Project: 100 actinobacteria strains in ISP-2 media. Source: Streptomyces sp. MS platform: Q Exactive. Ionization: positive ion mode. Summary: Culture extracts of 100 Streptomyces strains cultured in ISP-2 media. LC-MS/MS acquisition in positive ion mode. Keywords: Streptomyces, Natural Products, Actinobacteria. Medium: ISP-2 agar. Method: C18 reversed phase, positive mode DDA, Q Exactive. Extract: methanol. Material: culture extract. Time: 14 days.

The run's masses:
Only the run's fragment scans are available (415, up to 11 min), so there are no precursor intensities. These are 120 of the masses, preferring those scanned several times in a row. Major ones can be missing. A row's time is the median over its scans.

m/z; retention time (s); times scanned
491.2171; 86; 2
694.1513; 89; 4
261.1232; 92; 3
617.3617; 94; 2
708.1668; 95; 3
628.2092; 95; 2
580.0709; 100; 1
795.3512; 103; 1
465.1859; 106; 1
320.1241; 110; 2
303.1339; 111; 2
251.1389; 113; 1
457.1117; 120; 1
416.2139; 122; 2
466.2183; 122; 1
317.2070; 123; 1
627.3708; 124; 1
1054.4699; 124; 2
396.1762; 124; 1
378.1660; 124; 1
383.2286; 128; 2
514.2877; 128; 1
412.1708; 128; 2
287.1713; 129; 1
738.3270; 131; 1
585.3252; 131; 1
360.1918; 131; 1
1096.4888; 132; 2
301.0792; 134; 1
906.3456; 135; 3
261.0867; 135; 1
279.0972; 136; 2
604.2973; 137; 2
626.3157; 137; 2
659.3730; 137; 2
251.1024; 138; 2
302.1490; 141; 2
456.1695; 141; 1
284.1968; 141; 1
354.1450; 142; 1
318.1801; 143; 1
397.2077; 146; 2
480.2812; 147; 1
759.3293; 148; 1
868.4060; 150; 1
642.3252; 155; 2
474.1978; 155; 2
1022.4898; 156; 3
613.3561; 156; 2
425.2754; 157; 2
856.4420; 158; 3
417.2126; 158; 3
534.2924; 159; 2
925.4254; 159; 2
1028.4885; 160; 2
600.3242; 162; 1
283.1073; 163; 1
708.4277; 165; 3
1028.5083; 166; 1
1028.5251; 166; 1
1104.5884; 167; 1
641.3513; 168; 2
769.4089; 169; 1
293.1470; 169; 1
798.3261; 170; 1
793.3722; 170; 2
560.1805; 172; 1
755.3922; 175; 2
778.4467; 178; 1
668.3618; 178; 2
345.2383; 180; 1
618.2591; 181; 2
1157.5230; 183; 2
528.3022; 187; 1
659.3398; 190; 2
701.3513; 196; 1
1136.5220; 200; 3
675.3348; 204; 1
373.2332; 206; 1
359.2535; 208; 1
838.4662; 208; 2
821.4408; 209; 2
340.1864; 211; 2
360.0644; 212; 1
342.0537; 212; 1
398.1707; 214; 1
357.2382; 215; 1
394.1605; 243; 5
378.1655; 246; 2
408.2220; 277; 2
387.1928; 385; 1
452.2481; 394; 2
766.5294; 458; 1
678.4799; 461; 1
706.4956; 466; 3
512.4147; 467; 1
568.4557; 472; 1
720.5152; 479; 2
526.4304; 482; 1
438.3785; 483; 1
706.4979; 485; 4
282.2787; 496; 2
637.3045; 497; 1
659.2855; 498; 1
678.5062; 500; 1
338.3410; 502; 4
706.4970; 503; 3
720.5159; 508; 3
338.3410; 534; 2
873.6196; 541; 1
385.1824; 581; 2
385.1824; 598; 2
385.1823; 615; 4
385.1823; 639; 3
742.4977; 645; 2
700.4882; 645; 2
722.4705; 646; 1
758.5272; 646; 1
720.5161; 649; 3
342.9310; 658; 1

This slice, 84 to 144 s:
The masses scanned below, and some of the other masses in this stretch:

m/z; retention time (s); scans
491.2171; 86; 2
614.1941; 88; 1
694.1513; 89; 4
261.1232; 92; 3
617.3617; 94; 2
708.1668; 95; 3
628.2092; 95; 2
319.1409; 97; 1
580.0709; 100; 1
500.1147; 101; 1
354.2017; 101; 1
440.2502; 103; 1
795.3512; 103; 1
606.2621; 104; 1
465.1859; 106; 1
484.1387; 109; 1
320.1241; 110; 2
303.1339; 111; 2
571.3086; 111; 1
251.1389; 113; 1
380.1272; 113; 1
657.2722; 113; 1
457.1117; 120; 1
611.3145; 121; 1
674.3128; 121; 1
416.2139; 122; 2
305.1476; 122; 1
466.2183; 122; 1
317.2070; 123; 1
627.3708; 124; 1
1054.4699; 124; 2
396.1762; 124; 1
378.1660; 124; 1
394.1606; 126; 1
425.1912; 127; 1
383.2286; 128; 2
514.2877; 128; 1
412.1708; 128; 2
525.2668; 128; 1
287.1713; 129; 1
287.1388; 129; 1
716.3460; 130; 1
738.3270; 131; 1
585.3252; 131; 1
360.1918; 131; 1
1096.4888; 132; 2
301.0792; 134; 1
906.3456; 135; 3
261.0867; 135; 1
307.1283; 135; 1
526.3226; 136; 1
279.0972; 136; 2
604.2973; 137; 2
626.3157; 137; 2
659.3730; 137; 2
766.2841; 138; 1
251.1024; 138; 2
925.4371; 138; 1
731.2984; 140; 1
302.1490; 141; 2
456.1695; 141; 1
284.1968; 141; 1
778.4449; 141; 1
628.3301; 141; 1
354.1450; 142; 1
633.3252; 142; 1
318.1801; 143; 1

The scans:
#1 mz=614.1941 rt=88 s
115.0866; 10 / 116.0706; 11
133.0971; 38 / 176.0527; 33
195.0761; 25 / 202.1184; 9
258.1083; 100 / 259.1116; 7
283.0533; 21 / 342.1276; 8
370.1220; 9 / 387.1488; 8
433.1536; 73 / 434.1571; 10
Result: Small ions: 133.0971 C5H13N2O2+, 116.0706 C5H10NO2+, 115.0866 C5H11N2O+.

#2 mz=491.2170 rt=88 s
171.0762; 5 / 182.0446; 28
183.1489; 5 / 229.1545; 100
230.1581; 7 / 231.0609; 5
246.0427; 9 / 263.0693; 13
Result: Composition C20H35N4O8S+; not identified further. Estimated probability 0.99. Class: Polypeptides.
Peaks: 171.0762 C7H11N2O3+; 182.0446 C8H8NO4+; 183.1489 C10H19N2O+; 229.1545 C11H21N2O3+; 231.0609 C8H11N2O6+; 246.0427 C9H12NO5S+

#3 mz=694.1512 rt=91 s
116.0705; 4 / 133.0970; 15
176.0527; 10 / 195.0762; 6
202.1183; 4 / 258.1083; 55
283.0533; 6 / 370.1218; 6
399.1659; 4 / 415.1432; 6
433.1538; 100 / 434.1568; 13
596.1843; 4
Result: C22H37N3O18PS+ fits the precursor's mass; [M+H]+ of C22H36N3O18PS. Structure not assigned.
Peaks: 116.0705 C5H10NO2+; 133.0970 C5H13N2O2+; 176.0527 C10H10NS+; 195.0762 C9H11N2O3+; 202.1183 C8H16N3O3+; 596.1843 C22H35N3O14P+ (H2O4S lost)

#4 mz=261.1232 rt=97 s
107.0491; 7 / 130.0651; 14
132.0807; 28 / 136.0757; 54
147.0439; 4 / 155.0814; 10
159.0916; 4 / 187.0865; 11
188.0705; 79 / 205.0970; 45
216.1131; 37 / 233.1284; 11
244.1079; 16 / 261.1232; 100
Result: [M+H]+ of C14H16N2O3; a weak lead is cyclo(tyrosyl-prolyl), O=C1NC(Cc2ccc(O)cc2)C(=O)N2CCCC12 or something close to it. Estimated probability 0.56.
Peaks: 107.0491 C7H7O+; 130.0651 C9H8N+; 132.0807 C9H10N+; 136.0757 C8H10NO+; 147.0439 C9H7O2+; 155.0814 C7H11N2O2+; 159.0916 C10H11N2+; 187.0865 C11H11N2O+ (C3H6O2 lost); 188.0705 C11H10NO2+ (C3H7NO lost); 205.0970 C11H13N2O2+ (C3H4O lost); 233.1284 C13H17N2O2+ (CO lost); 261.1232 C14H17N2O3+ precursor

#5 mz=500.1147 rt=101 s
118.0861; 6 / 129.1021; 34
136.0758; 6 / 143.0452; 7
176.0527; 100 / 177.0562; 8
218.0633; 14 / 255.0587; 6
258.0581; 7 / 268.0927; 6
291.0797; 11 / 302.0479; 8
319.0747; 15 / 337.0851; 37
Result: Small ions: 143.0452 C5H7N2O3+, 136.0758 C8H10NO+, 118.0861 C5H12NO2+.

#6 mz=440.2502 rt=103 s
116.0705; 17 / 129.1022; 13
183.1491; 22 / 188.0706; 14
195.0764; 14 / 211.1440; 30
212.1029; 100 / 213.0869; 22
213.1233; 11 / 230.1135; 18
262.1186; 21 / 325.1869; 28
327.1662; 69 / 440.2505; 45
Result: Likely formula C20H33N5O6 ([M+H]+, ion C20H34N5O6+). Estimated probability 0.92.
Peaks: 116.0705 C5H10NO2+; 183.1491 C10H19N2O+; 188.0706 C11H10NO2+; 195.0764 C9H11N2O3+; 211.1440 C11H19N2O2+; 212.1029 C9H14N3O3+; 213.0869 C9H13N2O4+; 213.1233 C10H17N2O3+; 230.1135 C9H16N3O4+; 262.1186 C13H16N3O3+; 325.1869 C15H25N4O4+; 327.1662 C14H23N4O5+; 440.2505 C20H34N5O6+ precursor
Structure candidates for C20H33N5O6 [M+H]+, most likely first: 0.07 CCC(C)C(N)C(=O)N1CCCC1C(=O)NC(CC(N)=O)C(=O)N1CCCC1C(=O)O (in silico); 0.05 CC(C)CC(N)C(=O)N1CCCC1C(=O)NC(CC(N)=O)C(=O)N1CCCC1C(=O)O (in silico); 0.88 not listed

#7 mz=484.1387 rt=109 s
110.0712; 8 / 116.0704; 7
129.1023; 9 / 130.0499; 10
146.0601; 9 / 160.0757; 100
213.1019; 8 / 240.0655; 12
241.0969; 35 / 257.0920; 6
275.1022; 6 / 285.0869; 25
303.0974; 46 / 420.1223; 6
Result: Small ions: 130.0499 C5H8NO3+, 116.0704 C5H10NO2+, 110.0712 C5H8N3+. Tentative formulas, best first: C20H26N3O9S+ 0.35.

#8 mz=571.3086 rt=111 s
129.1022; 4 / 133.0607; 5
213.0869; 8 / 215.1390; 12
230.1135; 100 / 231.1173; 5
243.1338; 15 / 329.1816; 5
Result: Likely formula C25H42N6O9 ([M+H]+, ion C25H43N6O9+). Estimated probability 0.98.
Peaks: 133.0607 C4H9N2O3+; 213.0869 C9H13N2O4+; 215.1390 C10H19N2O3+; 230.1135 C9H16N3O4+; 243.1338 C11H19N2O4+
Structure candidates for C25H42N6O9 [M+H]+, most likely first: 0.49 CCC(C)C(NC(=O)C(N)CCC(=O)O)C(=O)NC(C(=O)N1CCCC1C(=O)NC(CC(N)=O)C(=O)O)C(C)C; 0.51 not listed

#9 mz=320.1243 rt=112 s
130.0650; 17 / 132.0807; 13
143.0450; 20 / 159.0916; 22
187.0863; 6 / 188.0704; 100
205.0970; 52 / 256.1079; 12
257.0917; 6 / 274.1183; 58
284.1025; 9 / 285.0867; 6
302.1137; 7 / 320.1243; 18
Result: [M+H]+ of C15H17N3O5; a weak lead is aspartyltryptophan, NC(CC(=O)O)C(=O)NC(Cc1c[nH]c2ccccc12)C(=O)O or something close to it. Estimated probability 0.55. Class: Carboxylic acids and derivatives.
Peaks: 130.0650 C9H8N+; 132.0807 C9H10N+; 143.0450 C5H7N2O3+; 159.0916 C10H11N2+; 187.0863 C11H11N2O+; 188.0704 C11H10NO2+; 205.0970 C11H13N2O2+; 256.1079 C14H14N3O2+ (CH2O2 + H2O lost); 257.0917 C14H13N2O3+ (CH5NO2 lost); 274.1183 C14H16N3O3+ (CH2O2 lost); 284.1025 C15H14N3O3+ (2 H2O lost); 285.0867 C15H13N2O4+ (H2O + NH3 lost); 302.1137 C15H16N3O4+ (H2O lost); 320.1243 C15H18N3O5+ precursor

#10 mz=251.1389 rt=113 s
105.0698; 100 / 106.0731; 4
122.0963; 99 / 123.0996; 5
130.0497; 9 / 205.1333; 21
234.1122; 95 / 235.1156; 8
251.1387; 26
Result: Likely formula C13H18N2O3 ([M+H]+, ion C13H19N2O3+). Estimated probability 0.98. Class: Carboxylic acids and derivatives.
Peaks: 105.0698 C8H9+; 122.0963 C8H12N+; 130.0497 C5H8NO3+; 205.1333 C12H17N2O+ (CH2O2 lost); 234.1122 C13H16NO3+ (NH3 lost); 251.1387 C13H19N2O3+ precursor
Structure candidates for C13H18N2O3 [M+H]+, most likely first: 0.23 2-amino-5-oxo-5-(2-phenylethylamino)pentanoic acid, NC(CCC(=O)NCCc1ccccc1)C(=O)O (in silico); 0.77 not listed

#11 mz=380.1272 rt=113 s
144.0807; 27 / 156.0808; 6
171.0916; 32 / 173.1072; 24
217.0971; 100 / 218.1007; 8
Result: Tentative formulas, best first: C17H22N3O5S+ 0.83. Top candidate: [M+H]+ of C17H21N3O5S. If C17H22N3O5S+: assigned product ions: 217.0971 C12H13N2O2+, 173.1072 C11H13N2+, 171.0916 C11H11N2+, 156.0808 C11H10N+, 144.0807 C10H10N+.

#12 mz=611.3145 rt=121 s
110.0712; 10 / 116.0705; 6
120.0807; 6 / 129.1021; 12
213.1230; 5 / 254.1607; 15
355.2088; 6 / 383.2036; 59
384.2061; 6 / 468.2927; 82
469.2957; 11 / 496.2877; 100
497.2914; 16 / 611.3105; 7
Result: Small ions: 120.0807 C8H10N+, 116.0705 C5H10NO2+, 110.0712 C5H8N3+.

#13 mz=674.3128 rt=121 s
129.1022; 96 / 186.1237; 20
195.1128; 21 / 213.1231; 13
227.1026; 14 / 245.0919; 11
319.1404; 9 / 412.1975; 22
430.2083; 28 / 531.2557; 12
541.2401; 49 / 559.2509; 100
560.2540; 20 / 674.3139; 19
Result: Tentative formulas, best first: C30H48N3O14+ 0.12.

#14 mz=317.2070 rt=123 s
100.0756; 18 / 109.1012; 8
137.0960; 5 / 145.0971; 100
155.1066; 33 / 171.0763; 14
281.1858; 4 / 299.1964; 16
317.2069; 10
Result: Likely formula C15H28N2O5 ([M+H]+, ion C15H29N2O5+). Estimated probability 0.85. Class: Carboxylic acids and derivatives.
Peaks: 100.0756 C5H10NO+; 109.1012 C8H13+; 137.0960 C9H13O+; 145.0971 C6H13N2O2+; 155.1066 C9H15O2+; 171.0763 C7H11N2O3+; 281.1858 C15H25N2O3+ (2 H2O lost); 299.1964 C15H27N2O4+ (H2O lost); 317.2069 C15H29N2O5+ precursor

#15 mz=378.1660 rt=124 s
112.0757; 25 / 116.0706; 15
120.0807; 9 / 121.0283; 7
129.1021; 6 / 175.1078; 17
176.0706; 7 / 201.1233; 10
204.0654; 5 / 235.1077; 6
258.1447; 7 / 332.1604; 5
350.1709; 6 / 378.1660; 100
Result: Composition C18H24N3O6+; not identified further. Estimated probability 0.98. Class: Carboxylic acids and derivatives.
Peaks: 112.0757 C6H10NO+; 116.0706 C5H10NO2+; 120.0807 C8H10N+; 121.0283 C7H5O2+; 175.1078 C7H15N2O3+; 176.0706 C10H10NO2+; 201.1233 C9H17N2O3+; 204.0654 C11H10NO3+; 235.1077 C12H15N2O3+; 258.1447 C11H20N3O4+; 332.1604 C17H22N3O4+ (CH2O2 lost); 350.1709 C17H24N3O5+ (CO lost); 378.1660 C18H24N3O6+ precursor

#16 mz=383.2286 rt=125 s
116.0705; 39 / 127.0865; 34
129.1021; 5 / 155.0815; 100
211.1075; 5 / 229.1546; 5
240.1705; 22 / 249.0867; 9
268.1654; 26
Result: Likely formula C18H30N4O5 ([M+H]+, ion C18H31N4O5+). Estimated probability 0.98. Class: Polypeptides.
Peaks: 116.0705 C5H10NO2+; 127.0865 C6H11N2O+; 155.0815 C7H11N2O2+; 211.1075 C10H15N2O3+; 229.1546 C11H21N2O3+; 240.1705 C12H22N3O2+; 268.1654 C13H22N3O3+
Structure candidates for C18H30N4O5 [M+H]+, most likely first: 0.16 CCC(C)C(NC(=O)C1CCCN1C(=O)CN)C(=O)N1CCCC1C(=O)O; 0.04 CC(C)CC(NC(=O)C1CCCN1C(=O)CN)C(=O)N1CCCC1C(=O)O (in silico); 0.80 not listed

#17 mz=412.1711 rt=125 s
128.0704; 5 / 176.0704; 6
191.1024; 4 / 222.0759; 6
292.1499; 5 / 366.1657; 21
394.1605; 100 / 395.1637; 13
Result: Likely formula C18H25N3O8 ([M+H]+, ion C18H26N3O8+). Estimated probability 0.91. Class: Carboxylic acids and derivatives. A better scan would help confirm this.
Peaks: 128.0704 C6H10NO2+; 176.0704 C10H10NO2+; 191.1024 C7H15N2O4+; 222.0759 C11H12NO4+; 292.1499 C11H22N3O6+; 366.1657 C17H24N3O6+ (CH2O2 lost); 394.1605 C18H24N3O7+ (H2O lost)
Structure candidates for C18H25N3O8 [M+H]+, most likely first: 0.11 CC(=O)N(O)CCCCC(NC(=O)C(CO)NC(=O)c1ccccc1O)C(=O)O (in silico); 0.89 not listed

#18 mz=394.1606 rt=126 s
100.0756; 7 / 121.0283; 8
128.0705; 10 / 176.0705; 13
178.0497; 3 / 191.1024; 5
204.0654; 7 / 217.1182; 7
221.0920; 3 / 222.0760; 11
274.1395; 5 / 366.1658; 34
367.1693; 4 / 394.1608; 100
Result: Elutes with scan 17, and the two masses fit one molecule, C18H25N3O8, as [M+H]+ there and [M+H-H2O]+ here. The ion is then C18H24N3O7+.
Peaks: 100.0756 C5H10NO+; 121.0283 C7H5O2+; 128.0705 C6H10NO2+; 176.0705 C10H10NO2+; 178.0497 C9H8NO3+; 191.1024 C7H15N2O4+; 204.0654 C11H10NO3+; 217.1182 C9H17N2O4+; 221.0920 C11H13N2O3+; 222.0760 C11H12NO4+; 274.1395 C11H20N3O5+; 366.1658 C17H24N3O6+ (CO lost); 394.1608 C18H24N3O7+ precursor

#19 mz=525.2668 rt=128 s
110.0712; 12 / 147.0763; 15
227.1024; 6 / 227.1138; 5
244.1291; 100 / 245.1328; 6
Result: Composition C23H37N6O8+; not identified further. Estimated probability 0.93.
Peaks: 110.0712 C5H8N3+; 147.0763 C5H11N2O3+; 227.1024 C10H15N2O4+; 227.1138 C9H15N4O3+; 244.1291 C10H18N3O4+

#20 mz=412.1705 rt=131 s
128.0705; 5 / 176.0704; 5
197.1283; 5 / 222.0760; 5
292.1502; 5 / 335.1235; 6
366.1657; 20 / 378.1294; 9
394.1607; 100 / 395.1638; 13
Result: Likely formula C18H25N3O8 ([M+H]+, ion C18H26N3O8+). A better scan would help confirm this. Estimated probability 0.78.
Peaks: 128.0705 C6H10NO2+; 176.0704 C10H10NO2+; 197.1283 C10H17N2O2+; 222.0760 C11H12NO4+; 292.1502 C11H22N3O6+; 335.1235 C16H19N2O6+ (C2H7NO2 lost); 366.1657 C17H24N3O6+ (CH2O2 lost); 378.1294 C17H20N3O7+; 394.1607 C18H24N3O7+ (H2O lost)

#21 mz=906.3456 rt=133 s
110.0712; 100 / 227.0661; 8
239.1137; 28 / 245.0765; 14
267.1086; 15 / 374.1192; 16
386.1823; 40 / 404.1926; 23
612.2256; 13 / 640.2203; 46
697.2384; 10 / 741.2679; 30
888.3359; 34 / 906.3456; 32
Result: Likely formula C38H51N9O17 ([M+H]+, ion C38H52N9O17+). Estimated probability 0.82.
Peaks: 110.0712 C5H8N3+; 227.0661 C9H11N2O5+; 245.0765 C9H13N2O6+; 888.3359 C38H50N9O16+ (H2O lost); 906.3456 C38H52N9O17+ precursor

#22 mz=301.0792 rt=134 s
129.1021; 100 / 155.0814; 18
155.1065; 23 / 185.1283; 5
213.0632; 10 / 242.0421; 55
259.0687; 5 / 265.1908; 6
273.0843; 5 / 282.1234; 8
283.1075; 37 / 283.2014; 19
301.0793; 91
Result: Likely formula C13H14N2O5 ([M+Na]+, ion C13H14N2NaO5+).

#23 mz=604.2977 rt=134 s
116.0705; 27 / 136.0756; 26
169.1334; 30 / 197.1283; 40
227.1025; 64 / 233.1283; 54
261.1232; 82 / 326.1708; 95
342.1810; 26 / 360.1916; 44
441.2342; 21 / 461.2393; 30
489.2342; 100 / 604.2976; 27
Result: Likely beta-casochemotide-1, CC(C)C(NC(=O)C1CCCN1C(=O)C(N)Cc1ccc(O)cc1)C(=O)NC(CCC(=O)O)C(=O)N1CCCC1C(=O)O or a close isomer (C29H41N5O9, [M+H]+). Estimated probability 0.73. Class: Polypeptides.
Peaks: 116.0705 C5H10NO2+; 136.0756 C8H10NO+; 169.1334 C9H17N2O+; 197.1283 C10H17N2O2+; 227.1025 C10H15N2O4+; 233.1283 C13H17N2O2+; 261.1232 C14H17N2O3+; 326.1708 C15H24N3O5+; 342.1810 C19H24N3O3+; 360.1916 C19H26N3O4+; 441.2342 C20H33N4O7+; 461.2393 C23H33N4O6+; 489.2342 C24H33N4O7+; 604.2976 C29H42N5O9+ precursor

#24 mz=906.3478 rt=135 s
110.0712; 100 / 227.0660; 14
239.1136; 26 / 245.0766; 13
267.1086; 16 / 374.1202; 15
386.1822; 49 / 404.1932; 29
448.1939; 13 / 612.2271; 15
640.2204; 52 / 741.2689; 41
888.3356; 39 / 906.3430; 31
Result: Likely formula C38H51N9O17 ([M+H]+, ion C38H52N9O17+). Estimated probability 0.82.
Peaks: 110.0712 C5H8N3+; 227.0660 C9H11N2O5+; 245.0766 C9H13N2O6+; 888.3356 C38H50N9O16+ (H2O lost); 906.3430 C38H52N9O17+ precursor

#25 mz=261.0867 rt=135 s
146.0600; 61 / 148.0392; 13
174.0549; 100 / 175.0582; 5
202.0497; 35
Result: Best ion formula, uncertain: C13H13N2O4+. Estimated probability 0.75.
Peaks: 146.0600 C9H8NO+; 148.0392 C8H6NO2+; 174.0549 C10H8NO2+ (C3H5NO2 lost); 202.0497 C11H8NO3+ (C2H5NO lost)

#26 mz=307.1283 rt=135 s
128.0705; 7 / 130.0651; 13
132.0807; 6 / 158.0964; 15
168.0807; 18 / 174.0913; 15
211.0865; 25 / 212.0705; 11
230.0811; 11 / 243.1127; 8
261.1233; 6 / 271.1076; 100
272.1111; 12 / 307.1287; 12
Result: Composition C15H19N2O5+; not identified further. Estimated probability 0.96.
Peaks: 128.0705 C6H10NO2+; 130.0651 C9H8N+; 132.0807 C9H10N+; 158.0964 C11H12N+; 168.0807 C12H10N+; 174.0913 C11H12NO+; 211.0865 C13H11N2O+; 212.0705 C13H10NO2+; 230.0811 C13H12NO3+ (C2H7NO2 lost); 243.1127 C14H15N2O2+ (CH2O2 + H2O lost); 261.1233 C14H17N2O3+ (CH2O2 lost); 271.1076 C15H15N2O3+ (2 H2O lost); 307.1287 C15H19N2O5+ precursor

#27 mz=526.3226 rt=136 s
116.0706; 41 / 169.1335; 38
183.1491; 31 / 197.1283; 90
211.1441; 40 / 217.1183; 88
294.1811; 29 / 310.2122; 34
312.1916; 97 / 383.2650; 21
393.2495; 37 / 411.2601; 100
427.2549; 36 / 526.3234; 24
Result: Likely formula C25H43N5O7 ([M+H]+, ion C25H44N5O7+). Estimated probability 0.98. Class: Polypeptides.
Peaks: 116.0706 C5H10NO2+; 169.1335 C9H17N2O+; 183.1491 C10H19N2O+; 197.1283 C10H17N2O2+; 211.1441 C11H19N2O2+; 217.1183 C9H17N2O4+; 294.1811 C15H24N3O3+; 310.2122 C16H28N3O3+; 312.1916 C15H26N3O4+; 383.2650 C19H35N4O4+; 393.2495 C20H33N4O4+; 411.2601 C20H35N4O5+; 427.2549 C20H35N4O6+ (C5H9NO lost); 526.3234 C25H44N5O7+ precursor

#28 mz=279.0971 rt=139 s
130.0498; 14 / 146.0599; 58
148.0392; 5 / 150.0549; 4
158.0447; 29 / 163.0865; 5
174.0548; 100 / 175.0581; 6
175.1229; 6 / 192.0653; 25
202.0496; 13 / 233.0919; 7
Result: Appears at about the same time as scan 22, and the two masses fit one molecule, C13H14N2O5, as [M+Na]+ there and [M+H]+ here. That would make the ion C13H15N2O5+.
Peaks: 130.0498 C5H8NO3+; 146.0599 C9H8NO+; 148.0392 C8H6NO2+; 150.0549 C8H8NO2+; 158.0447 C6H8NO4+; 163.0865 C9H11N2O+; 174.0548 C10H8NO2+; 192.0653 C10H10NO3+ (C3H5NO2 lost); 202.0496 C11H8NO3+ (C2H7NO2 lost); 233.0919 C12H13N2O3+ (CH2O2 lost)
Structure candidates for C13H14N2O5 [M+H]+, most likely first: 0.15 2-acetamido-4-(2-formamidophenyl)-4-oxobutanoic acid, CC(=O)NC(CC(=O)c1ccccc1NC=O)C(=O)O (in silico); 0.05 CC(=O)C(=O)NC(CC(=O)c1ccccc1N)C(=O)O; 0.80 not listed

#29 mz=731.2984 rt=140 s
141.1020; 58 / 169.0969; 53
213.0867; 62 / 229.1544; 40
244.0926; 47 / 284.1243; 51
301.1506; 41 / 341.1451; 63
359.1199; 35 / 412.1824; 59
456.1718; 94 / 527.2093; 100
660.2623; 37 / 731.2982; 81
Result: Tentative formulas, best first: C31H47N4O16+ 0.54. If C31H47N4O16+: peaks explained: 660.2623 C28H42N3O15+, 527.2093 C20H35N2O14+, 456.1718 C17H30NO13+, 412.1824 C16H30NO11+, 284.1243 C12H18N3O5+, 244.0926 C9H14N3O5+, 229.1544 C11H21N2O3+, 213.0867 C9H13N2O4+, 169.0969 C8H13N2O2+, 141.1020 C7H13N2O+.

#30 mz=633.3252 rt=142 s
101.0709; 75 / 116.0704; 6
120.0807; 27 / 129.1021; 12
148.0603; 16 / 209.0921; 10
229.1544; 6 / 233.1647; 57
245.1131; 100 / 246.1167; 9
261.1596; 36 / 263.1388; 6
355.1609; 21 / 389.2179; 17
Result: Likely formula C30H44N6O9 ([M+H]+, ion C30H45N6O9+). Estimated probability 0.97.
Peaks: 101.0709 C4H9N2O+; 116.0704 C5H10NO2+; 120.0807 C8H10N+; 148.0603 C5H10NO4+; 209.0921 C10H13N2O3+; 229.1544 C11H21N2O3+; 233.1647 C14H21N2O+; 245.1131 C10H17N2O5+; 261.1596 C15H21N2O2+; 263.1388 C14H19N2O3+; 355.1609 C15H23N4O6+
Structure candidates for C30H44N6O9 [M+H]+, most likely first: 0.10 CC(C)CC(NC(=O)C(N)Cc1ccccc1)C(=O)NC(CCC(N)=O)C(=O)N1CCCC1C(=O)NC(CCC(=O)O)C(=O)O (in silico); 0.03 CCC(C)C(NC(=O)C(N)Cc1ccccc1)C(=O)NC(CCC(N)=O)C(=O)N1CCCC1C(=O)NC(CCC(=O)O)C(=O)O (in silico); 0.87 not listed

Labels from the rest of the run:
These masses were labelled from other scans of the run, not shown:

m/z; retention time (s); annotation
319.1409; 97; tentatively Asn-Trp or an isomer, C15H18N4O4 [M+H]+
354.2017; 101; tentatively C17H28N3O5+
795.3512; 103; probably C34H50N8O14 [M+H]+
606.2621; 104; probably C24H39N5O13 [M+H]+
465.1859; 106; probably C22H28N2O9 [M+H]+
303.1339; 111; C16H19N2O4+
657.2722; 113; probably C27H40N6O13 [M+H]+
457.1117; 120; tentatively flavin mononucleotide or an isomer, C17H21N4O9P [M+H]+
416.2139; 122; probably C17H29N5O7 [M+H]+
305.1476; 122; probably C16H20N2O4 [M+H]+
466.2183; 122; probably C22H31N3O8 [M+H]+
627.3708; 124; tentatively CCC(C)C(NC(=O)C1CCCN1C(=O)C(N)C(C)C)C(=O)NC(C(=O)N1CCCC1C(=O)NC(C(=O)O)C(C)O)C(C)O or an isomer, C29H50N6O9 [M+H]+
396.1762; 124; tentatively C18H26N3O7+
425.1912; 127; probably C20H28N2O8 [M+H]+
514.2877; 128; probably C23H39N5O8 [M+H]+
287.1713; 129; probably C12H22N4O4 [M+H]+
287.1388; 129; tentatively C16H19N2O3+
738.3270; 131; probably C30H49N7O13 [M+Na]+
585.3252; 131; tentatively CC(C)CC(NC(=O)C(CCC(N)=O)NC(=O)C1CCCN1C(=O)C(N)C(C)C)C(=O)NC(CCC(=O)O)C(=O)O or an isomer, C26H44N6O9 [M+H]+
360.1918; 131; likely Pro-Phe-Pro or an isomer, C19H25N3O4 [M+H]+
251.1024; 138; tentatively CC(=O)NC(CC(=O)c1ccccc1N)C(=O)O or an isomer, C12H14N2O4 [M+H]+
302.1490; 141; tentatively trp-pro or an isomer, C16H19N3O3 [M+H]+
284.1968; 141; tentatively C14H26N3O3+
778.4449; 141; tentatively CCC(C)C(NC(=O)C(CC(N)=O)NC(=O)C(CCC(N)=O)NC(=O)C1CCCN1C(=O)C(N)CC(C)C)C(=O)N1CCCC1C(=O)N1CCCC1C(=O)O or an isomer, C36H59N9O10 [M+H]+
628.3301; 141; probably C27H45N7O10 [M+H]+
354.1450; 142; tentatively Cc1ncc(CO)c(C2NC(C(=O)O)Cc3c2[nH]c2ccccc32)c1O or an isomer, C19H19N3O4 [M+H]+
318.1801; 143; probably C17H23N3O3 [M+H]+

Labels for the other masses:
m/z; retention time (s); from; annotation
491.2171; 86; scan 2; C20H35N4O8S+
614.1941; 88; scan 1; not assigned
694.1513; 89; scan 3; probably C22H36N3O18PS [M+H]+
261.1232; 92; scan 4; tentatively cyclo(tyrosyl-prolyl) or an isomer, C14H16N2O3 [M+H]+
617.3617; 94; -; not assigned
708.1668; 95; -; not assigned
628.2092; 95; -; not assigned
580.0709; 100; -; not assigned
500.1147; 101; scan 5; not assigned
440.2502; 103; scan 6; probably C20H33N5O6 [M+H]+
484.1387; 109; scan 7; not assigned
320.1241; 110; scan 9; tentatively aspartyltryptophan or an isomer, C15H17N3O5 [M+H]+
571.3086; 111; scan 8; probably C25H42N6O9 [M+H]+
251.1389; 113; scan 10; probably C13H18N2O3 [M+H]+
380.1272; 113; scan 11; not assigned
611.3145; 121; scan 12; not assigned
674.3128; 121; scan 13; not assigned
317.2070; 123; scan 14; probably C15H28N2O5 [M+H]+
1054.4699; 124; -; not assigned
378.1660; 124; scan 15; C18H24N3O6+
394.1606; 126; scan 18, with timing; probably [M+H-H2O]+ of the molecule that gives 412.1708 (C18H25N3O8)
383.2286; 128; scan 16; probably C18H30N4O5 [M+H]+
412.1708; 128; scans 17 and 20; probably C18H25N3O8 [M+H]+
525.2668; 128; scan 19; C23H37N6O8+
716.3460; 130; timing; probably [M+H]+ of the molecule that gives 738.3270 (C30H49N7O13)
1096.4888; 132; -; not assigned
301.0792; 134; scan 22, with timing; probably [M+Na]+ of the molecule that gives 279.0972 (C13H14N2O5)
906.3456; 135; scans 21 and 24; probably C38H51N9O17 [M+H]+
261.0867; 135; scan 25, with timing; probably [M+H-H2O]+ of the molecule that gives 279.0972 (C13H14N2O5)
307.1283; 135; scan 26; C15H19N2O5+
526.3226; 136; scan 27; probably C25H43N5O7 [M+H]+
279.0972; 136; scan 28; probably C13H14N2O5 [M+H]+
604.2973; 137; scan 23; likely beta-casochemotide-1 or an isomer, C29H41N5O9 [M+H]+
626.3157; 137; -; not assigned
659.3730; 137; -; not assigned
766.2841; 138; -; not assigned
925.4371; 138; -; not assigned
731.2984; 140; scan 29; not assigned
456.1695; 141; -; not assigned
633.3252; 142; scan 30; probably C30H44N6O9 [M+H]+

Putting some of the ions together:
- At 128 s, 2 masses probably come from one molecule, C18H25N3O8: 412.1708 [M+H]+ and 394.1606 [M+H-H2O]+.
- At 131 s, 2 masses probably come from one molecule, C30H49N7O13: 738.3270 [M+Na]+ and 716.3460 [M+H]+.
- At 136 s, 3 masses probably come from one molecule, C13H14N2O5: 279.0972 [M+H]+, 301.0792 [M+Na]+ and 261.0867 [M+H-H2O]+.